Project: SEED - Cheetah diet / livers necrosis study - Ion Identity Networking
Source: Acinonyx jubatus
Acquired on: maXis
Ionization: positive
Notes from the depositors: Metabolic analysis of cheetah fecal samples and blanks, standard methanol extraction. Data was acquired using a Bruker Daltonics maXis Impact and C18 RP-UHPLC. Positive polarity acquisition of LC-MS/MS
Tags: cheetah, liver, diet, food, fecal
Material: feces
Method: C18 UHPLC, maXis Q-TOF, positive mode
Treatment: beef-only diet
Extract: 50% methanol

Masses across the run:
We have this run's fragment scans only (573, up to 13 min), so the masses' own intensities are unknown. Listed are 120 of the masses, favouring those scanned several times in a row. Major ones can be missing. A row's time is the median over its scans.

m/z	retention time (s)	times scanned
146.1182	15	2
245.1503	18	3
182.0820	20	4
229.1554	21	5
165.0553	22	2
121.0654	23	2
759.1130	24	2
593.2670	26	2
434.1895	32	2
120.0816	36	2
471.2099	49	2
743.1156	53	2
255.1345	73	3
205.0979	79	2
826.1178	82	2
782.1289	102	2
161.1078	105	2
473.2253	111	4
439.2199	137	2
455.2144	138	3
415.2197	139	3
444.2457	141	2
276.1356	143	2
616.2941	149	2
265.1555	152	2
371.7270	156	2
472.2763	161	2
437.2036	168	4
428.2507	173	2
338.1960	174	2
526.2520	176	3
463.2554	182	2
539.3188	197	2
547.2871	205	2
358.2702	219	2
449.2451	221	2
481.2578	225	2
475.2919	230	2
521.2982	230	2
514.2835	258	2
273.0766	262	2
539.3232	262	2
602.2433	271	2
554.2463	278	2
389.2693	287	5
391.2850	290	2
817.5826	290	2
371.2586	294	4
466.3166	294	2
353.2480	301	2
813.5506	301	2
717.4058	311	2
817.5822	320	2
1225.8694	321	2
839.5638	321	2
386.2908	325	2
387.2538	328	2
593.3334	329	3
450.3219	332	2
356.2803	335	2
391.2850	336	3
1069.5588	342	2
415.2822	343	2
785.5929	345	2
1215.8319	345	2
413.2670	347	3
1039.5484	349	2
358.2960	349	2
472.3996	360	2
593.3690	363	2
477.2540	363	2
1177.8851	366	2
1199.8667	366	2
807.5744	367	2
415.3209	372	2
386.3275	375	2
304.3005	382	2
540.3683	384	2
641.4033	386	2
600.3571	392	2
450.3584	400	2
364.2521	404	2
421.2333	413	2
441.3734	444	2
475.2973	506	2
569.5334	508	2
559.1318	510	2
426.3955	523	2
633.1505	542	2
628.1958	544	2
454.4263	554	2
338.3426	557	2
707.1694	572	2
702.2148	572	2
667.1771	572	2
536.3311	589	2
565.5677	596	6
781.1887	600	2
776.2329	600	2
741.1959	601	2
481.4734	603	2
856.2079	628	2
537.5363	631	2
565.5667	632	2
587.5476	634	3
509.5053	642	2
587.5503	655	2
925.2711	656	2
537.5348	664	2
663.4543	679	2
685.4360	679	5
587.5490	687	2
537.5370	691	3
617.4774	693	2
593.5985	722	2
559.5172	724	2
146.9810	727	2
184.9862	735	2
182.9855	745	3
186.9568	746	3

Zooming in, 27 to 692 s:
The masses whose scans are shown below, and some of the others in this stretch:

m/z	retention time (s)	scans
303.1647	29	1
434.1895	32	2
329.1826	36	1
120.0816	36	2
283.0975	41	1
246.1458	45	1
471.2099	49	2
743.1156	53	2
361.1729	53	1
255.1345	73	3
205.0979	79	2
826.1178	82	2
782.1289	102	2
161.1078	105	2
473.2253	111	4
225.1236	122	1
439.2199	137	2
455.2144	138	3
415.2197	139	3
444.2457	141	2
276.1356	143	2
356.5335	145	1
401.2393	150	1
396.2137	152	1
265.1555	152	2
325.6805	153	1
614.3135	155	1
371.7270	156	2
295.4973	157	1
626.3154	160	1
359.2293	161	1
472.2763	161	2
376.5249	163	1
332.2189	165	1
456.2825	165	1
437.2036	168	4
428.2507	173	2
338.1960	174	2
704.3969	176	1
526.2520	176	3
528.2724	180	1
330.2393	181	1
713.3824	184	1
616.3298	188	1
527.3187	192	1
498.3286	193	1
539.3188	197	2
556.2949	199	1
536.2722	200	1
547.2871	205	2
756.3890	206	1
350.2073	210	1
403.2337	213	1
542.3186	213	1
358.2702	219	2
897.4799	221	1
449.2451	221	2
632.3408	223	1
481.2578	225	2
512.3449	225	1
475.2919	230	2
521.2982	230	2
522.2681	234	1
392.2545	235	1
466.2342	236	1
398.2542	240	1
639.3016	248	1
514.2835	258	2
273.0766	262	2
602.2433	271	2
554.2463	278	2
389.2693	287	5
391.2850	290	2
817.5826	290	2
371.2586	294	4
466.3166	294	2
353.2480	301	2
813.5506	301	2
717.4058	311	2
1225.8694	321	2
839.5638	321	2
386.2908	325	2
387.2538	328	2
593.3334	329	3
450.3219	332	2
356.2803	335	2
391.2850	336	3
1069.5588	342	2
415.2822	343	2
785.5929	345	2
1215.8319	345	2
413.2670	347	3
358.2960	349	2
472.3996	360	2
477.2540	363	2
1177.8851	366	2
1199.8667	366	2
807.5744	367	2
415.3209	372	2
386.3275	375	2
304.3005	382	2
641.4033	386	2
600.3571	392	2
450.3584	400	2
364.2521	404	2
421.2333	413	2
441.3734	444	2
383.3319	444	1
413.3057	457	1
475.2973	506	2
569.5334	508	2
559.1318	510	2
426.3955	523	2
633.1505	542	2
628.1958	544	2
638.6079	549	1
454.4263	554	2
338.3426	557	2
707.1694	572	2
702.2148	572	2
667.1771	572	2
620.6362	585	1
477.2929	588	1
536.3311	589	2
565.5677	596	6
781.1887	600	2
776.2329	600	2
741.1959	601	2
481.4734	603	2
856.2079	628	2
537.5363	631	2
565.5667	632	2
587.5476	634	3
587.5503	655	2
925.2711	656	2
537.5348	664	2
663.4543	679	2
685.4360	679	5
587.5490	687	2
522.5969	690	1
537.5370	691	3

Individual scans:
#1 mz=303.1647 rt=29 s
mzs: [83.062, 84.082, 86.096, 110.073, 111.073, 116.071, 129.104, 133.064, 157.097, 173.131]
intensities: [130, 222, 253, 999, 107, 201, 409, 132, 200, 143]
Tentative composition C12H23N4O5+. A better scan would help confirm this.
Annotated peaks: 84.082 C5H10N+; 86.096 C5H12N+; 110.073 C5H8N3+; 116.071 C5H10NO2+; 133.064 C7H7N3+•; 157.097 C7H13N2O2+

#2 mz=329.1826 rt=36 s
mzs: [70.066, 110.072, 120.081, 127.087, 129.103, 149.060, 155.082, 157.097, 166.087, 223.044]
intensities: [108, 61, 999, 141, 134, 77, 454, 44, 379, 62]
Ion C14H25N4O5+, likely [M+H]+ of C14H24N4O5; structure open. A better scan would help confirm this.
Chance of each structure for C14H24N4O5 [M+H]+: 0.12 CC(C)C(NC(=O)CN)C(=O)NCC(=O)N1CCCC1C(=O)O (in silico); 0.88 none of these
Annotated peaks: 70.066 C4H8N+; 110.072 C5H8N3+; 120.081 C8H10N+; 127.087 C6H11N2O+; 129.103 C6H13N2O+; 149.060 C9H9O2+; 155.082 C7H11N2O2+; 157.097 C7H13N2O2+; 166.087 C9H12NO2+

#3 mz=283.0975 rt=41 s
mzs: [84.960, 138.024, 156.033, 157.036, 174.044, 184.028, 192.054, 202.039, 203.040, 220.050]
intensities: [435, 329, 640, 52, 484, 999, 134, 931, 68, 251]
Likely calcium adduct ion: CaC11H19N2O4+.

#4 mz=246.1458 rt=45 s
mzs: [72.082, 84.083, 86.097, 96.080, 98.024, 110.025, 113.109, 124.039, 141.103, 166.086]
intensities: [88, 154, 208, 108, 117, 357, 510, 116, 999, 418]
Tentatively Asn-Leu, CC(C)CC(NC(=O)C(N)CC(N)=O)C(=O)O or a related isomer (C10H19N3O4, [M+H]+). Likely class: Carboxylic acids and derivatives.
Annotated peaks: 72.082 C4H10N+; 86.097 C5H12N+; 96.080 C6H10N+; 98.024 C4H4NO2+; 110.025 C5H4NO2+; 113.109 C6H13N2+; 124.039 C6H6NO2+; 141.103 C7H13N2O+; 166.086 C9H12NO2+

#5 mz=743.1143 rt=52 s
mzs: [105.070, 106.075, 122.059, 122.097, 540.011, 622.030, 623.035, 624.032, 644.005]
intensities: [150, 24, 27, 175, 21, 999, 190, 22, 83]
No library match. No formula scored well. Fragments with one fitting formula: 122.097 C8H12N+, 105.070 C8H9+.

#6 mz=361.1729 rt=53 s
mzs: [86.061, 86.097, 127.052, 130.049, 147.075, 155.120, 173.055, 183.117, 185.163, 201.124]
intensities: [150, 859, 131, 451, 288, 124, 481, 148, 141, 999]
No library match. No formula scored well. Fragments with one fitting formula: 155.120 C8H15N2O+, 86.097 C5H12N+, 86.061 C4H8NO+. Possible markers: 86.097 (leucine or isoleucine immonium).

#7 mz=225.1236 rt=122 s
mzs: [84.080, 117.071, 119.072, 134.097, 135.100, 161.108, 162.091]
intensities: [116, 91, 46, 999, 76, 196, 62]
Tentative composition C11H17N2O3+.
Annotated peaks: 84.080 C5H10N+; 117.071 C9H9+; 134.097 C9H12N+ (loss of C2H5NO3); 161.108 C10H13N2+ (loss of CH2O2 + H2O); 162.091 C10H12NO+ (loss of CH5NO2)

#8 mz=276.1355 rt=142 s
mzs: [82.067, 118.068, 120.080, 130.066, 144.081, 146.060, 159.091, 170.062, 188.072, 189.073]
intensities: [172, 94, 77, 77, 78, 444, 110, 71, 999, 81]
Tentatively Alanyl-tryptophan, CC(N)C(=O)NC(Cc1c[nH]c2ccccc12)C(=O)O or a related isomer (C14H17N3O3, [M+H]+). Likely class: Carboxylic acids and derivatives.
Annotated peaks: 130.066 C9H8N+; 144.081 C10H10N+; 146.060 C9H8NO+; 188.072 C11H10NO2+ (loss of C3H8N2O)

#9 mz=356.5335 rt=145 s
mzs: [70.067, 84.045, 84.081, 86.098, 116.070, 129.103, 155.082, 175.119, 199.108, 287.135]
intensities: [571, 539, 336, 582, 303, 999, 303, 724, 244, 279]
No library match. No formula scored well. Fragments with one fitting formula: 129.103 C6H13N2O+, 116.070 C5H10NO2+, 86.098 C5H12N+, 84.081 C5H10N+, 84.045 C4H6NO+. Possible markers: 86.098 (leucine or isoleucine immonium), 84.081 (lysine or pipecolate immonium), 84.045 (glutamate or glutamine fragment).

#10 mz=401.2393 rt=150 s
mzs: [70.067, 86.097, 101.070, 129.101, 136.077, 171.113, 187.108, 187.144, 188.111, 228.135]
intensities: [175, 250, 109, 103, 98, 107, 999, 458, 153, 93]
Ion C18H33N4O6+, likely [M+H]+ of C18H32N4O6; structure open.
Annotated peaks: 86.097 C5H12N+; 136.077 C8H10NO+; 171.113 C8H15N2O2+; 187.108 C8H15N2O3+; 228.135 C10H18N3O3+

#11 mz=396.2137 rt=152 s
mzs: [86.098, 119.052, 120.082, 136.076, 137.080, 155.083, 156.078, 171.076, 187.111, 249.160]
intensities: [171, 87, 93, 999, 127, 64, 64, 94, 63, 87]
Tentatively Tyr-Leu-Thr, CC(C)CC(NC(=O)C(N)Cc1ccc(O)cc1)C(=O)NC(C(=O)O)C(C)O or a related isomer (C19H29N3O6, [M+H]+).
Annotated peaks: 86.098 C5H12N+; 120.082 C8H10N+; 136.076 C8H10NO+; 155.083 C7H11N2O2+; 156.078 C6H10N3O2+; 249.160 C14H21N2O2+

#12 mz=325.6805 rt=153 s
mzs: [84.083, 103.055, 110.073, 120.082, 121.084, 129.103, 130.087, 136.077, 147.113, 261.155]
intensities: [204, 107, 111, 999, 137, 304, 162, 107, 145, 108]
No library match. No formula scored well. Fragments with one fitting formula: 120.082 C8H10N+, 103.055 C8H7+. Possible markers: 120.082 (phenylalanine immonium).

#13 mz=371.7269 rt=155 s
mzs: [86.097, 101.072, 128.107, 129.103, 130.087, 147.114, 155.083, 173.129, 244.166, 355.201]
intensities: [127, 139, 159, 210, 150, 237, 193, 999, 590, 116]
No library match. No formula scored well. Fragments with one fitting formula: 130.087 C6H12NO2+, 129.103 C6H13N2O+, 101.072 C4H9N2O+, 86.097 C5H12N+.

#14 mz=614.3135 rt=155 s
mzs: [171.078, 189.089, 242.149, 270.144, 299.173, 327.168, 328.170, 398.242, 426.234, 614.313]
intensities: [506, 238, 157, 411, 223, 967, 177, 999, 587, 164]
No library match. No formula scored well.

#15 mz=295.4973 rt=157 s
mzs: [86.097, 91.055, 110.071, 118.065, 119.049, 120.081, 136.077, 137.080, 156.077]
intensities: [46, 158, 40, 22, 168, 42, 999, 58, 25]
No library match. No formula scored well. Fragments with one fitting formula: 91.055 C7H7+. Possible markers: 91.055 (benzyl or tropylium).

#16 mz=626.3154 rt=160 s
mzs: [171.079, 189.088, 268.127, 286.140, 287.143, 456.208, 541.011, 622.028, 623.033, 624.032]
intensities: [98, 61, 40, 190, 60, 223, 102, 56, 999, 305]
Tentative composition C27H44N7O10+. Much of the strong signal is not assigned to this ion.

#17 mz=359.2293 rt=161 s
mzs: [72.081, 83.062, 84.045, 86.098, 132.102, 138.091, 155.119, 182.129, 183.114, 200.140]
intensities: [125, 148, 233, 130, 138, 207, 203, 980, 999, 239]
Tentatively Gln-Val-Leu, CC(C)CC(NC(=O)C(NC(=O)C(N)CCC(N)=O)C(C)C)C(=O)O or a related isomer (C16H30N4O5, [M+H]+).
Chance of each structure for C16H30N4O5 [M+H]+: 0.37 Gln-Val-Leu, CC(C)CC(NC(=O)C(NC(=O)C(N)CCC(N)=O)C(C)C)C(=O)O; 0.11 Gln-Val-Ile, CCC(C)C(NC(=O)C(NC(=O)C(N)CCC(N)=O)C(C)C)C(=O)O; 0.52 none of these
Annotated peaks: 72.081 C4H10N+; 84.045 C4H6NO+; 86.098 C5H12N+; 132.102 C6H14NO2+; 138.091 C6H10N4+•; 155.119 C8H15N2O+; 182.129 C9H16N3O+; 183.114 C9H15N2O2+; 200.140 C9H18N3O2+

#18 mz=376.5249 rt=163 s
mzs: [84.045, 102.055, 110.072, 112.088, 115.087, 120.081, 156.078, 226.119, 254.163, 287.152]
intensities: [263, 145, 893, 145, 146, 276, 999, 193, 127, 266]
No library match. No formula scored well. Fragments with one fitting formula: 120.081 C8H10N+, 115.087 C5H11N2O+, 102.055 C4H8NO2+, 84.045 C4H6NO+. Possible markers: 120.081 (phenylalanine immonium), 84.045 (glutamate or glutamine fragment).

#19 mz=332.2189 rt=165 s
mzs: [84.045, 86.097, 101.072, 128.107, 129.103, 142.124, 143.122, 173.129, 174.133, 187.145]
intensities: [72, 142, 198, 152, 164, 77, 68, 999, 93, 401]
Ion C15H30N3O5+, likely [M+H]+ of C15H29N3O5; structure open. Likely class: Carboxylic acids and derivatives.
Chance of each structure for C15H29N3O5 [M+H]+: 0.19 Thr-Val-Ile, CCC(C)C(NC(=O)C(NC(=O)C(N)C(C)O)C(C)C)C(=O)O; 0.17 Thr-Val-Leu, CC(C)CC(NC(=O)C(NC(=O)C(N)C(C)O)C(C)C)C(=O)O; 0.64 none of these
Annotated peaks: 84.045 C4H6NO+; 86.097 C5H12N+; 101.072 C4H9N2O+; 128.107 C7H14NO+; 129.103 C6H13N2O+; 142.124 C8H16NO+; 173.129 C8H17N2O2+; 187.145 C9H19N2O2+

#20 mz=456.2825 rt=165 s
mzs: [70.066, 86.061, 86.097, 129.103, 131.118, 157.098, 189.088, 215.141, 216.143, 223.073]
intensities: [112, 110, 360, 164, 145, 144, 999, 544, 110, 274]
Tentative composition C21H38N5O6+.
Annotated peaks: 70.066 C4H8N+; 86.061 C4H8NO+; 86.097 C5H12N+; 129.103 C6H13N2O+; 131.118 C6H15N2O+; 157.098 C7H13N2O2+; 189.088 C7H13N2O4+; 215.141 C10H19N2O3+; 223.073 C10H11N2O4+

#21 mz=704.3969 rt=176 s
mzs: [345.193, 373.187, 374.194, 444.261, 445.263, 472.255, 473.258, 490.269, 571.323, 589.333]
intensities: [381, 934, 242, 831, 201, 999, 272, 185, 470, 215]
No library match. No formula scored well.

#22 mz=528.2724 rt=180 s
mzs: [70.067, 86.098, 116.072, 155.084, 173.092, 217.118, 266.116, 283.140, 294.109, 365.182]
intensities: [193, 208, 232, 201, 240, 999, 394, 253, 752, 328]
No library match. No formula scored well.

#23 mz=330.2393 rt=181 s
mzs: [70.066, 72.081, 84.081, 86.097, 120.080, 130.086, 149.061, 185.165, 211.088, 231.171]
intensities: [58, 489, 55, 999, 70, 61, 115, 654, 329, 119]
Ion C16H32N3O4+, likely [M+H]+ of C16H31N3O4; structure open.
Chance of each structure for C16H31N3O4 [M+H]+: 0.11 Leu-Val-Val, CC(C)CC(N)C(=O)NC(C(=O)NC(C(=O)O)C(C)C)C(C)C; 0.05 Ile-Val-Val, CCC(C)C(N)C(=O)NC(C(=O)NC(C(=O)O)C(C)C)C(C)C; 0.05 Val-Ile-Val, CCC(C)C(NC(=O)C(N)C(C)C)C(=O)NC(C(=O)O)C(C)C; 0.03 Val-Leu-Val, CC(C)CC(NC(=O)C(N)C(C)C)C(=O)NC(C(=O)O)C(C)C; 0.76 none of these
Annotated peaks: 70.066 C4H8N+; 72.081 C4H10N+; 84.081 C5H10N+; 86.097 C5H12N+; 120.080 C8H10N+; 130.086 C6H12NO2+; 149.061 C9H9O2+; 185.165 C10H21N2O+; 231.171 C11H23N2O3+ (loss of C5H9NO)

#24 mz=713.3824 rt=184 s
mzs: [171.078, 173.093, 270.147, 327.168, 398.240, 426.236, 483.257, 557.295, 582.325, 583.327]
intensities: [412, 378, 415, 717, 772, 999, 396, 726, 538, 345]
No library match. No formula scored well. Fragments with one fitting formula: 173.093 C7H13N2O3+.

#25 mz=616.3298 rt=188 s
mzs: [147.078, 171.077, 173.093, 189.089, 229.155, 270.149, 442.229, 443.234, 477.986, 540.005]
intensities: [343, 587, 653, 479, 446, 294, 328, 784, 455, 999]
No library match. No formula scored well. Fragments with one fitting formula: 173.093 C7H13N2O3+, 171.077 C7H11N2O3+.

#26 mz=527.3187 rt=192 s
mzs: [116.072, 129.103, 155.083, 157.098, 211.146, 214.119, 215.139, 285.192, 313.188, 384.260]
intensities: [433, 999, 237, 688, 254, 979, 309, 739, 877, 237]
Ion C24H43N6O7+, likely [M+H]+ of C24H42N6O7; structure open. Likely class: Polypeptides.
Chance of each structure for C24H42N6O7 [M+H]+: 0.15 CC(C)C(NC(=O)CN)C(=O)NCC(=O)NC(C(=O)NC(C(=O)N1CCCC1C(=O)O)C(C)C)C(C)C (in silico); 0.85 none of these
Annotated peaks: 116.072 C5H10NO2+; 129.103 C6H13N2O+; 155.083 C7H11N2O2+; 157.098 C7H13N2O2+; 211.146 C11H19N2O2+; 214.119 C9H16N3O3+; 313.188 C14H25N4O4+

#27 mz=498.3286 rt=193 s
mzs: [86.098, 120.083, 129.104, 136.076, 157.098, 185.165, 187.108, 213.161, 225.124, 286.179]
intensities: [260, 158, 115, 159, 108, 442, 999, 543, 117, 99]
Ion C24H44N5O6+, likely [M+H]+ of C24H43N5O6; structure open. Likely class: Polypeptides.
Annotated peaks: 86.098 C5H12N+; 136.076 C8H10NO+; 157.098 C7H13N2O2+; 185.165 C10H21N2O+; 187.108 C8H15N2O3+; 213.161 C11H21N2O2+; 225.124 C11H17N2O3+

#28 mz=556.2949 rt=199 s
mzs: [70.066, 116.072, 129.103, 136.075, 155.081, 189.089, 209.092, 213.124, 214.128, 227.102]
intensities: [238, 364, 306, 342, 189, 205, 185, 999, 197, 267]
Tentative composition C25H42N5O9+. A better scan would help confirm this.
Chance of each structure for C25H41N5O9 [M+H]+: 0.13 CC(=O)NC(C(=O)NC(C(=O)NC(C(=O)N1CCCC1C(=O)N1CCCC1C(=O)O)C(C)C)C(C)O)C(C)O (in silico); 0.87 none of these
Annotated peaks: 70.066 C4H8N+; 116.072 C5H10NO2+; 129.103 C6H13N2O+; 136.075 C6H8N4+•; 155.081 C5H9N5O+•; 189.089 C7H13N2O4+; 209.092 C8H11N5O2+•; 213.124 C10H17N2O3+

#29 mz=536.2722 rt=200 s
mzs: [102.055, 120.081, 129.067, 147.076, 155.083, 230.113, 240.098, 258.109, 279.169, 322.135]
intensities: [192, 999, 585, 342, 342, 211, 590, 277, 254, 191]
Tentative composition C25H38N5O8+.
Annotated peaks: 102.055 C4H8NO2+; 120.081 C8H10N+; 129.067 C5H9N2O2+; 155.083 C7H11N2O2+; 230.113 C9H16N3O4+; 240.098 C10H14N3O4+; 258.109 C10H16N3O5+; 322.135 C10H20N5O7+

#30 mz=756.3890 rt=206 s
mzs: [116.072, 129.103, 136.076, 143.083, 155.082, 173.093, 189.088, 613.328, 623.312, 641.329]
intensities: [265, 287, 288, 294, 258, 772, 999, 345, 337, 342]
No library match. No formula scored well. Fragments with one fitting formula: 116.072 C5H10NO2+.

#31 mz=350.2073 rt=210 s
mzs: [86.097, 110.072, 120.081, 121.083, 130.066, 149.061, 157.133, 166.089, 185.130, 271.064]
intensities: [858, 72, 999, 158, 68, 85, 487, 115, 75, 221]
Tentatively Ile-Ala-Phe, CCC(C)C(N)C(=O)NC(C)C(=O)NC(Cc1ccccc1)C(=O)O or a related isomer (C18H27N3O4, [M+H]+). Likely class: Polypeptides.
Annotated peaks: 86.097 C5H12N+; 110.072 C5H8N3+; 120.081 C8H10N+; 130.066 C9H8N+; 149.061 C9H9O2+; 157.133 C8H17N2O+; 185.130 C9H17N2O2+

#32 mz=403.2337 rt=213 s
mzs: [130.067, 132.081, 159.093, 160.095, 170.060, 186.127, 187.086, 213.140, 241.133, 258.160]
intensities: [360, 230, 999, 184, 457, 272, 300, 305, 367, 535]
[M+H]+ of C21H30N4O4; probably CC(C)C(NC(=O)C(NC(=O)C(N)Cc1c[nH]c2ccccc12)C(C)C)C(=O)O or a near isomer.
Annotated peaks: 130.067 C9H8N+; 132.081 C9H10N+; 159.093 C10H11N2+; 170.060 C11H8NO+; 187.086 C11H11N2O+; 213.140 C14H17N2+; 241.133 C12H19NO4+•; 258.160 C15H20N3O+

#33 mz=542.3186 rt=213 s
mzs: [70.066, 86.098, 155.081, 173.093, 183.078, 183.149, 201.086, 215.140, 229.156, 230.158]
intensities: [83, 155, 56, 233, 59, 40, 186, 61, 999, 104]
Ion C25H44N5O8+, likely [M+H]+ of C25H43N5O8; structure open.
Annotated peaks: 70.066 C4H8N+; 86.098 C5H12N+; 173.093 C7H13N2O3+; 183.078 C8H11N2O3+; 183.149 C10H19N2O+; 201.086 C6H11N5O3+•; 215.140 C10H19N2O3+; 229.156 C11H21N2O3+

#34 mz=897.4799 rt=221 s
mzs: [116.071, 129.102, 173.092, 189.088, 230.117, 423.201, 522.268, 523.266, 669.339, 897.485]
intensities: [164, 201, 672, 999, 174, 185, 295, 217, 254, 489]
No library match. No formula scored well. Fragments with one fitting formula: 173.092 C7H13N2O3+, 116.071 C5H10NO2+.

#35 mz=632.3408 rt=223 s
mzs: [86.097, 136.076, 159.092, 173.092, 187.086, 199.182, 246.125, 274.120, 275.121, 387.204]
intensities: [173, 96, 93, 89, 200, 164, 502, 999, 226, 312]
Tentatively CCC(C)C(NC(=O)C(CC(C)C)NC(=O)C(Cc1c[nH]c2ccccc12)NC(=O)C(N)CO)C(=O)NC(CC(N)=O)C(=O)O or a related isomer (C30H45N7O8, [M+H]+).
Chance of each structure for C30H45N7O8 [M+H]+: 0.13 CCC(C)C(NC(=O)C(CC(C)C)NC(=O)C(Cc1c[nH]c2ccccc12)NC(=O)C(N)CO)C(=O)NC(CC(N)=O)C(=O)O; 0.04 CC(C)CC(NC(=O)C(CC(C)C)NC(=O)C(Cc1c[nH]c2ccccc12)NC(=O)C(N)CO)C(=O)NC(CC(N)=O)C(=O)O (in silico); 0.83 none of these
Annotated peaks: 86.097 C5H12N+; 136.076 C8H10NO+; 159.092 C10H11N2+; 199.182 C11H23N2O+; 246.125 C13H16N3O2+; 274.120 C14H16N3O3+

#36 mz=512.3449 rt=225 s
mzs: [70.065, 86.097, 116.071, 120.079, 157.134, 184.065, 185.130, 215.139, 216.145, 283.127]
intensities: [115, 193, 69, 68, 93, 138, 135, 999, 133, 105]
Tentative composition C25H46N5O6+. A better scan would help confirm this.
Annotated peaks: 70.065 C4H8N+; 86.097 C5H12N+; 116.071 C5H10NO2+; 157.134 C8H17N2O+; 184.065 C11H8N2O+•; 185.130 C9H17N2O2+; 283.127 C11H17N5O4+•

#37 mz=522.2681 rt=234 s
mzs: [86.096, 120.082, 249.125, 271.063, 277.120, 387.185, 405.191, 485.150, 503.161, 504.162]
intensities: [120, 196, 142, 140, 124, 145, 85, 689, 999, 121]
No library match. No formula scored well. Fragments with one fitting formula: 120.082 C8H10N+, 86.096 C5H12N+. Possible markers: 120.082 (phenylalanine immonium).

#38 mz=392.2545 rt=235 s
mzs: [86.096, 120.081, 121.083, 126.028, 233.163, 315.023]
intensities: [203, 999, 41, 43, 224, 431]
Tentatively Phe-Leu-Ile, CCC(C)C(NC(=O)C(CC(C)C)NC(=O)C(N)Cc1ccccc1)C(=O)O or a related isomer (C21H33N3O4, [M+H]+).
Annotated peaks: 86.096 C5H12N+; 120.081 C8H10N+

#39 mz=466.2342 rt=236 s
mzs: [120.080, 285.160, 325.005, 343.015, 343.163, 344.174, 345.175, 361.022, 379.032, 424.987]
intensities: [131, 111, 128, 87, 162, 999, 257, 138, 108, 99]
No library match. Candidate ion formulas, none certain: C26H32N3O5+, score 0.21. Fragments with one fitting formula: 120.080 C8H10N+.

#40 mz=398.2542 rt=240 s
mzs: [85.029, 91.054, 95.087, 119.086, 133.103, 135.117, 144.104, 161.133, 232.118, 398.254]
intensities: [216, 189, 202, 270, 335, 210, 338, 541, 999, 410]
Ion C21H36NO6+, likely [M+H]+ of C21H35NO6; structure open.
Annotated peaks: 85.029 C4H5O2+; 95.087 C7H11+; 119.086 C9H11+; 135.117 C10H15+; 161.133 C12H17+; 232.118 C10H18NO5+; 398.254 C21H36NO6+ precursor

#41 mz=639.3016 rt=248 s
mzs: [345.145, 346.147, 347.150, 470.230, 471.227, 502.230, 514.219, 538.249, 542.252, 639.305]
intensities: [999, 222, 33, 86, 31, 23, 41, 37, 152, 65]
Ion C33H43N4O9+, likely [M+H]+ of C33H42N4O9; structure open. Likely class: Tetrapyrroles and derivatives.
Annotated peaks: 345.145 C18H21N2O5+; 470.230 C25H32N3O6+; 514.219 C26H32N3O8+; 542.252 C28H36N3O8+ (loss of C5H7NO); 639.305 C33H43N4O9+ precursor

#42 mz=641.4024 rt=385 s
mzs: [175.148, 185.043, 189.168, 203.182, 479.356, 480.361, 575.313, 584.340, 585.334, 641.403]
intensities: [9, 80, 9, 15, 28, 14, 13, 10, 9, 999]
Tentative composition C36H58NaO8+.
Chance of each structure for C36H58O8 [M+Na]+: 0.16 CC1(C)CCC2(C(=O)OC3OC(CO)C(O)C(O)C3O)CCC3(C)C(=CCC4C5(C)CCC(O)C(C)(C)C5CCC43C)C2C1; 0.12 C=C(C)C1CCC2(C(=O)OC3OC(CO)C(O)C(O)C3O)CCC3(C)C(CCC4C5(C)CCC(O)C(C)(C)C5CCC43C)C12; 0.72 none of these
Annotated peaks: 175.148 C13H19+; 185.043 C6H10NaO5+; 479.356 C32H47O3+; 641.403 C36H58NaO8+ precursor

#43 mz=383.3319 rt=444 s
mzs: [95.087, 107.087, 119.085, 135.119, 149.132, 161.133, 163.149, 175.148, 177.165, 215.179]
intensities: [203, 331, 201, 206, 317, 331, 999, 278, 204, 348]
Ion C27H43O+, likely [M+H]+ of C27H42O; structure open.
Annotated peaks: 95.087 C7H11+; 107.087 C8H11+; 161.133 C12H17+; 163.149 C12H19+; 175.148 C13H19+; 177.165 C13H21+

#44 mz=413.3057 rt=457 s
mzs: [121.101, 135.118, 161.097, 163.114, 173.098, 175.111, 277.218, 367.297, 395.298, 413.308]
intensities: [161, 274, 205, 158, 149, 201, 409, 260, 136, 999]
Ion C27H41O3+, likely [M+H]+ of C27H40O3; structure open.
Chance of each structure for C27H40O3 [M+H]+: 0.15 CC(CCCC(C)C1CCC2C3C=CC4=CC(=O)CCC4(C)C3CCC12C)C(=O)O (in silico); 0.04 COC(=O)CCCCC(C)C1CCC2C3C=CC4=CC(=O)CCC4(C)C3CCC12C; 0.81 none of these
Annotated peaks: 121.101 C9H13+; 135.118 C10H15+; 161.097 C11H13O+; 173.098 C12H13O+; 277.218 C18H29O2+; 395.298 C27H39O2+ (loss of H2O); 413.308 C27H41O3+ precursor

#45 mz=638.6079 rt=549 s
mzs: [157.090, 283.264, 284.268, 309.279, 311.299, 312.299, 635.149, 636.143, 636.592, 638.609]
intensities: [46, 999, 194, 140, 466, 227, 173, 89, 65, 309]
Tentative composition C40H80NO4+.
Annotated peaks: 283.264 C18H35O2+; 309.279 C20H37O2+; 638.609 C40H80NO4+ precursor

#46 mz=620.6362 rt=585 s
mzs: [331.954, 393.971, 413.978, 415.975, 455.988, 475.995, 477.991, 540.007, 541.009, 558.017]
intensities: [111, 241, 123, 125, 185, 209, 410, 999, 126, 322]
Reads as inorganic or metal-containing ion.

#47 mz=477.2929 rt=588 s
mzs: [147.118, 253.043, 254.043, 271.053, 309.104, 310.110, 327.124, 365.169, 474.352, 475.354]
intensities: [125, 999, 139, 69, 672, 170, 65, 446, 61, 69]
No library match. No formula scored well. Fragments with one fitting formula: 147.118 C11H15+.

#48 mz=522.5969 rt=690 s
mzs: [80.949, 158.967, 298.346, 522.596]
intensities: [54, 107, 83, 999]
Tentative composition C36H76N+. A better scan would help confirm this.

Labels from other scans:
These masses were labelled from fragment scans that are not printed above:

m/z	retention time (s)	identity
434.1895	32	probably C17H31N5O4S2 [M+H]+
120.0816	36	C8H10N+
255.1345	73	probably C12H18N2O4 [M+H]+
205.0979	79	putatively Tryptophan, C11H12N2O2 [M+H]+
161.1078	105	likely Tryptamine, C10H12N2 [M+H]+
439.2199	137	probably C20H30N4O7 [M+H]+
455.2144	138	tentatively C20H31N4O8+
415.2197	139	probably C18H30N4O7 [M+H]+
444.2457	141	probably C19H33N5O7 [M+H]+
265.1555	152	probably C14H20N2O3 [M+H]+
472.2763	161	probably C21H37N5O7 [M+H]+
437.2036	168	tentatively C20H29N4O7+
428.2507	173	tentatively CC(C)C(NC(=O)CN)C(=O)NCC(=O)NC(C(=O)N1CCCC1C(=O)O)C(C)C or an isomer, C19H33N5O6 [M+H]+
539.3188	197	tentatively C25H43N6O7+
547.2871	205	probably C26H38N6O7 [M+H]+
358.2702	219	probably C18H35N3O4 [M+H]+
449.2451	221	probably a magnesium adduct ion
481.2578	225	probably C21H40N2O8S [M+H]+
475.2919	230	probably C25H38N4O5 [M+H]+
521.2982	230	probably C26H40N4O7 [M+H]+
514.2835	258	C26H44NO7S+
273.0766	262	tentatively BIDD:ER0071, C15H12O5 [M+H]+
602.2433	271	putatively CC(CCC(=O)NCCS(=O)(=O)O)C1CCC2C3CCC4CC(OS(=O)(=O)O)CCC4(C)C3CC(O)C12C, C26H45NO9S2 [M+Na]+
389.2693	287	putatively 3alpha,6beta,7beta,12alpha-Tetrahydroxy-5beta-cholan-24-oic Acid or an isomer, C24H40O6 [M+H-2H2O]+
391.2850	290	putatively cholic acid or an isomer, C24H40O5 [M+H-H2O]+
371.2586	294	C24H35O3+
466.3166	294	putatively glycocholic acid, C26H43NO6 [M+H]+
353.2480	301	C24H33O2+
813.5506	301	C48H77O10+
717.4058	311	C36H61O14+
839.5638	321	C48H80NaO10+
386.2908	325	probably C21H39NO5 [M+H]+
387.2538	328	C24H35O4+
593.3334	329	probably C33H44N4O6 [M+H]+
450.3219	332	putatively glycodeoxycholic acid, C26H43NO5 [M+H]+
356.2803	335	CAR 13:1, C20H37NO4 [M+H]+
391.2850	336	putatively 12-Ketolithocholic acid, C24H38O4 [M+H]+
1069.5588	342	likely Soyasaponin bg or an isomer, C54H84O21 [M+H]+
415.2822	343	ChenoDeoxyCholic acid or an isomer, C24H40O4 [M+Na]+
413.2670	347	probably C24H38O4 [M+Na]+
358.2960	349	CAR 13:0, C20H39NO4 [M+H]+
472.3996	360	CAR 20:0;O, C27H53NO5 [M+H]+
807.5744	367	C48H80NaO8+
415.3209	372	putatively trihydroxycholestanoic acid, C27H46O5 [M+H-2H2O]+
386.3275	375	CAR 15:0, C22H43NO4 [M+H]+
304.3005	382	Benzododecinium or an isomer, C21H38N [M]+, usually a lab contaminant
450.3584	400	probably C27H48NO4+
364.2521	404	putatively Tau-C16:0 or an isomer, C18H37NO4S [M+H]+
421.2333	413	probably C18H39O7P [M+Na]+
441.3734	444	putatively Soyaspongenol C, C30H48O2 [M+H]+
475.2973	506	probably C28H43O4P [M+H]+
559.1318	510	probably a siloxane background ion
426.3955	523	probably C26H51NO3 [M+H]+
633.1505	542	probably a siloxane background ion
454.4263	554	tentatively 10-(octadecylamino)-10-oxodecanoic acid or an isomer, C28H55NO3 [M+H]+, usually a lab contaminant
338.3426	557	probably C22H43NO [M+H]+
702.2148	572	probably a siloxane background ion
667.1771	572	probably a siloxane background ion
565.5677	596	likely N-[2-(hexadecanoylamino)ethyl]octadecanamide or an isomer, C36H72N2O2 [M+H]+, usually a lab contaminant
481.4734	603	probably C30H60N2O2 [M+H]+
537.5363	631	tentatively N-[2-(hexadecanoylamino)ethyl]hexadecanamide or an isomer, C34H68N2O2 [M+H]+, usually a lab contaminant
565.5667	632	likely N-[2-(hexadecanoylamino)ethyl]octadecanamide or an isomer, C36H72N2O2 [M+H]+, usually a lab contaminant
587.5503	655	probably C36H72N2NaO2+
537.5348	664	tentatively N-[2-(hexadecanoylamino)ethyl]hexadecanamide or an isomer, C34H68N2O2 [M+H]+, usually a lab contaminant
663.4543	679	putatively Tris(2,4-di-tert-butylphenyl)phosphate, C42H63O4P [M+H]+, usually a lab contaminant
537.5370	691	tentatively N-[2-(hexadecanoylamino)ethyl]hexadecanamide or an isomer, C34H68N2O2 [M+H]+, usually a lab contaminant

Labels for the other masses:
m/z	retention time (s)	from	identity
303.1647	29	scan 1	tentatively C12H23N4O5+
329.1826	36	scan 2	probably C14H24N4O5 [M+H]+
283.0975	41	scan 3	probably a calcium adduct ion
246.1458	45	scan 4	tentatively Asn-Leu or an isomer, C10H19N3O4 [M+H]+
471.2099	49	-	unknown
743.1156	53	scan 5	unknown
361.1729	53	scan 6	unknown
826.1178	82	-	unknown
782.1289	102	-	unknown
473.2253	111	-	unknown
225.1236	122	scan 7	tentatively C11H17N2O3+
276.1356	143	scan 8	tentatively Alanyl-tryptophan or an isomer, C14H17N3O3 [M+H]+
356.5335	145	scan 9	unknown
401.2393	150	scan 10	probably C18H32N4O6 [M+H]+
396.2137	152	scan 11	tentatively Tyr-Leu-Thr or an isomer, C19H29N3O6 [M+H]+
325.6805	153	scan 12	unknown
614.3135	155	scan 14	unknown
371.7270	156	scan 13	unknown
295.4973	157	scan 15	unknown
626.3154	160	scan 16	tentatively C27H44N7O10+ (the spectrum may be mixed)
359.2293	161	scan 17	tentatively Gln-Val-Leu or an isomer, C16H30N4O5 [M+H]+
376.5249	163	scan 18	unknown
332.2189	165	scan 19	probably C15H29N3O5 [M+H]+
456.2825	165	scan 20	tentatively C21H38N5O6+
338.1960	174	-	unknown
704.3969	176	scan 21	unknown
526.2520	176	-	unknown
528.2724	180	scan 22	unknown
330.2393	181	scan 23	probably C16H31N3O4 [M+H]+
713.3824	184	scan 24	unknown
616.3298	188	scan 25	unknown
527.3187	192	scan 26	probably C24H42N6O7 [M+H]+
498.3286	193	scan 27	probably C24H43N5O6 [M+H]+
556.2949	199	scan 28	tentatively C25H42N5O9+
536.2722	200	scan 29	tentatively C25H38N5O8+
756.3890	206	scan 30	unknown
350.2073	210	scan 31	tentatively Ile-Ala-Phe or an isomer, C18H27N3O4 [M+H]+
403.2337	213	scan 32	likely CC(C)C(NC(=O)C(NC(=O)C(N)Cc1c[nH]c2ccccc12)C(C)C)C(=O)O or an isomer, C21H30N4O4 [M+H]+
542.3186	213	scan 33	probably C25H43N5O8 [M+H]+
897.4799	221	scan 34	unknown
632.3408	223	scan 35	tentatively CCC(C)C(NC(=O)C(CC(C)C)NC(=O)C(Cc1c[nH]c2ccccc12)NC(=O)C(N)CO)C(=O)NC(CC(N)=O)C(=O)O or an isomer, C30H45N7O8 [M+H]+
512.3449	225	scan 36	tentatively C25H46N5O6+
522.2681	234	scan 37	unknown
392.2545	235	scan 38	tentatively Phe-Leu-Ile or an isomer, C21H33N3O4 [M+H]+
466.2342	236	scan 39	unknown
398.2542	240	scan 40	probably C21H35NO6 [M+H]+
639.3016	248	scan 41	probably C33H42N4O9 [M+H]+
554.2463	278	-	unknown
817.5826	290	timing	probably [2M+H]+ of the molecule that gives 391.2850 (putatively cholic acid or an isomer)
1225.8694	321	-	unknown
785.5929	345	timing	probably [2M+H]+ of the molecule that gives 415.2822 (ChenoDeoxyCholic acid or an isomer)
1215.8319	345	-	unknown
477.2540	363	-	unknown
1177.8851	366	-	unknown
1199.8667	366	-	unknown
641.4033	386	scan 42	tentatively C36H58NaO8+
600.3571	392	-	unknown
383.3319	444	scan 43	probably C27H42O [M+H]+
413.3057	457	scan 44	probably C27H40O3 [M+H]+
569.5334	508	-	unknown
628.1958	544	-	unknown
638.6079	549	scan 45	tentatively C40H80NO4+
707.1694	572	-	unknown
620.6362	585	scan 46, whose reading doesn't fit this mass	unknown
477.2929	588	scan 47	unknown
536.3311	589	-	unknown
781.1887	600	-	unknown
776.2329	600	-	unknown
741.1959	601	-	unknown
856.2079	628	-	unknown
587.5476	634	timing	probably [M+Na]+ of the molecule that gives 565.5667 (likely N-[2-(hexadecanoylamino)ethyl]octadecanamide or an isomer), usually a lab contaminant
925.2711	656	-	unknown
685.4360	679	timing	probably [M+Na]+ of the molecule that gives 663.4543 (putatively Tris(2,4-di-tert-butylphenyl)phosphate), usually a lab contaminant
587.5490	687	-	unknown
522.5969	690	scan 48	tentatively C36H76N+

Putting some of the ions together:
- At 290 s, 2 masses probably come from one molecule, putatively cholic acid or an isomer (C24H40O5): 391.2850 [M+H-H2O]+ and 817.5826 [2M+H]+.
- At 343 s, 2 masses probably come from one molecule, ChenoDeoxyCholic acid or an isomer (C24H40O4): 415.2822 [M+Na]+ and 785.5929 [2M+H]+.
- At 632 s, 2 masses probably come from one molecule, likely N-[2-(hexadecanoylamino)ethyl]octadecanamide or an isomer (C36H72N2O2), usually a lab contaminant: 565.5667 [M+H]+ and 587.5476 [M+Na]+.
- At 679 s, 2 masses probably come from one molecule, putatively Tris(2,4-di-tert-butylphenyl)phosphate (C42H63O4P), usually a lab contaminant: 663.4543 [M+H]+ and 685.4360 [M+Na]+.